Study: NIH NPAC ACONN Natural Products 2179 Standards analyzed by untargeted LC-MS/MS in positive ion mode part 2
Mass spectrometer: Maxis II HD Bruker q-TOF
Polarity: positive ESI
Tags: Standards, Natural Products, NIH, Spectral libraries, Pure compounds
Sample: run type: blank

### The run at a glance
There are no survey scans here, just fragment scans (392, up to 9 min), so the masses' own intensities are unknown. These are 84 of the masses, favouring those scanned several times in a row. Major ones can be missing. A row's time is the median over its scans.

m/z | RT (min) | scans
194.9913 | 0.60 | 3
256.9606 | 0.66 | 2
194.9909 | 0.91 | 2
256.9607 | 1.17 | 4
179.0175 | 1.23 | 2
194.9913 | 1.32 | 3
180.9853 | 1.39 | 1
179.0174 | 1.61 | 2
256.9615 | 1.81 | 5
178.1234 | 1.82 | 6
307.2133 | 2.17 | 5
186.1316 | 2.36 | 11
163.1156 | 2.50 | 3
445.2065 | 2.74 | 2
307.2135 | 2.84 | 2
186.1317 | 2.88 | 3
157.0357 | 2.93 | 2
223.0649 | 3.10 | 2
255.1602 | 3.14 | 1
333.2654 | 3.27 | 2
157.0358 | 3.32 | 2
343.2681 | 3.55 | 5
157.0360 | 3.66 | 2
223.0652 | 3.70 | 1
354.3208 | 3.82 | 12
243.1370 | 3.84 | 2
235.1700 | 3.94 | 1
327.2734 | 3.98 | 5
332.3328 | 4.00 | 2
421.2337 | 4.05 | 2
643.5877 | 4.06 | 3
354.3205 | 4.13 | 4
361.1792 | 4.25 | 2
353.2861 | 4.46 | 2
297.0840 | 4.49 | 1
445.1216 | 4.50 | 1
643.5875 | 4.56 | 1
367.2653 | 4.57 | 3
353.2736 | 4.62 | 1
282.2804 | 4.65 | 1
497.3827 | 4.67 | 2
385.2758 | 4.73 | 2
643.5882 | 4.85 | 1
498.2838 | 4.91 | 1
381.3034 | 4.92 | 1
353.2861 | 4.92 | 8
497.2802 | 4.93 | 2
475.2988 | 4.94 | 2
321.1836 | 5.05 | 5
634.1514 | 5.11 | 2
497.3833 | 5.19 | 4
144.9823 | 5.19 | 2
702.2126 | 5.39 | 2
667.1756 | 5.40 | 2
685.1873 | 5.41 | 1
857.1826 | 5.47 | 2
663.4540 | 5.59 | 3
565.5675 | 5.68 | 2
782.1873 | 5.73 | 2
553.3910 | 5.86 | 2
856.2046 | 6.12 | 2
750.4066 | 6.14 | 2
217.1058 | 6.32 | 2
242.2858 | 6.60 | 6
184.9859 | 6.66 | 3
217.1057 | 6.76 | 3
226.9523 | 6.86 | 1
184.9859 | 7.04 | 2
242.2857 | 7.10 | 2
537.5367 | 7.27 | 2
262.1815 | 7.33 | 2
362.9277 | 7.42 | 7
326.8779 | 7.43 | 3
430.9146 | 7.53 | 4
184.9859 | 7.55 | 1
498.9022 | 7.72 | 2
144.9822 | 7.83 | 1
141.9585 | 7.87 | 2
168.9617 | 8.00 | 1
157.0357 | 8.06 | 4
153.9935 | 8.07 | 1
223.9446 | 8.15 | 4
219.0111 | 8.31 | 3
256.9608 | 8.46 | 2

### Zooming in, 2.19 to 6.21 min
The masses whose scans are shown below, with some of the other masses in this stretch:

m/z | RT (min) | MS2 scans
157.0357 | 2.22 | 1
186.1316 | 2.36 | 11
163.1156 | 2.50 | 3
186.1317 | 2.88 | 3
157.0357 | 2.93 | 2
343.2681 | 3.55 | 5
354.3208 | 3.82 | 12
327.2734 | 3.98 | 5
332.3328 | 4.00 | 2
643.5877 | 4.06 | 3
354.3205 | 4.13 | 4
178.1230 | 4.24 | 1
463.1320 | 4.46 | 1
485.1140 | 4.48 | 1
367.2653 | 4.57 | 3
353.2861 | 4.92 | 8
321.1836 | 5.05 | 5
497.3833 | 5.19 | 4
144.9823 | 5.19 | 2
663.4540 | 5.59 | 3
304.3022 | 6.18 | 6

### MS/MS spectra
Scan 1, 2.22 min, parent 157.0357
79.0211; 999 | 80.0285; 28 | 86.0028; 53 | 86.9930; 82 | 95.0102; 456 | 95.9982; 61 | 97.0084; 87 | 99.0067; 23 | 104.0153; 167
Ion formula C4H13O2S2+; adduct and structure open. Estimated probability 0.97.

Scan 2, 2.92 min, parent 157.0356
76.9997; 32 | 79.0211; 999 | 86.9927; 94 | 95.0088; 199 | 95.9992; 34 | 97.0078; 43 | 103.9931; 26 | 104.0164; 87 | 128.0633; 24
Ion formula C4H13O2S2+; adduct and structure open. Estimated probability 0.97.

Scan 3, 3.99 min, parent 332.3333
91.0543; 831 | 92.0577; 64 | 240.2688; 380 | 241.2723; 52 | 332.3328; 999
[M]+ of C23H42N: Benzyl-dimethyl-tetradecylammonium, CCCCCCCCCCCCCC[N+](C)(C)Cc1ccccc1, or an isomer much like it. Estimated probability 0.94. Class: Benzene and substituted derivatives.

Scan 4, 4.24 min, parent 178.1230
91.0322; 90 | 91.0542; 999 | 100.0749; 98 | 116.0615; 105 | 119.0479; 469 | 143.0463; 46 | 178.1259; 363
Ion formula C11H16NO+; adduct and structure open. Estimated probability 1.00.

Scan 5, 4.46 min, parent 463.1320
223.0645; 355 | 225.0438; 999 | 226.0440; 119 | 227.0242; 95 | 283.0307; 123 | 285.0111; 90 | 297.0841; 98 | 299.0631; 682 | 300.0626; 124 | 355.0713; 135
Likely siloxane background ion. Estimated probability 0.92.

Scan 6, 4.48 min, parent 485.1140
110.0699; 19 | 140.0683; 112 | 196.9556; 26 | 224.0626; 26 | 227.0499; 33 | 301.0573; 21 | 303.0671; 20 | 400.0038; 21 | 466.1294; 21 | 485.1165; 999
Ion formula C23H21F3N2NaO3S+; adduct and structure open. This ion alone may not settle the call. Estimated probability 0.90.

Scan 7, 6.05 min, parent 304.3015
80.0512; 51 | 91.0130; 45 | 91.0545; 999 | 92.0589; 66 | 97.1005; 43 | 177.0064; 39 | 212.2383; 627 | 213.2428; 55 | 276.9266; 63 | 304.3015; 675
[M]+ of C21H38N: Benzododecinium, CCCCCCCCCCCC[N+](C)(C)Cc1ccccc1, or an isomer much like it. Estimated probability 0.91. Class: Benzene and substituted derivatives.
Ranked candidates for C21H38N [M]+:
Benzododecinium, CCCCCCCCCCCC[N+](C)(C)Cc1ccccc1: 46%
other: 54%

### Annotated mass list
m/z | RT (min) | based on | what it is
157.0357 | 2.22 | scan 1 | C4H13O2S2+
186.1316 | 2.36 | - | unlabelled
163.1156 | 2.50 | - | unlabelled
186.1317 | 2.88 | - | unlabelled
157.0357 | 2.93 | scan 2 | C4H13O2S2+
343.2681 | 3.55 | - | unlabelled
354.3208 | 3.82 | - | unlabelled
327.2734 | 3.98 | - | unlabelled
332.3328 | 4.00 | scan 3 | Benzyl-dimethyl-tetradecylammonium or an isomer, C23H42N [M]+, usually a lab contaminant
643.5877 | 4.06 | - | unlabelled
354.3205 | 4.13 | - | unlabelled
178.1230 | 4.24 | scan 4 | C11H16NO+
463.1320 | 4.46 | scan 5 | probably a siloxane background ion
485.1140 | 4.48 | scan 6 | probably C23H21F3N2NaO3S+
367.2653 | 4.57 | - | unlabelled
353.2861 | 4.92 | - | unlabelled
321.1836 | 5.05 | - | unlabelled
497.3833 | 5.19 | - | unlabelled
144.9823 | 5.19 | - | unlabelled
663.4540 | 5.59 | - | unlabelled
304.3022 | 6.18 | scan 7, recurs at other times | Benzododecinium or an isomer, C21H38N [M]+, usually a lab contaminant (perhaps background, or a peak's tail)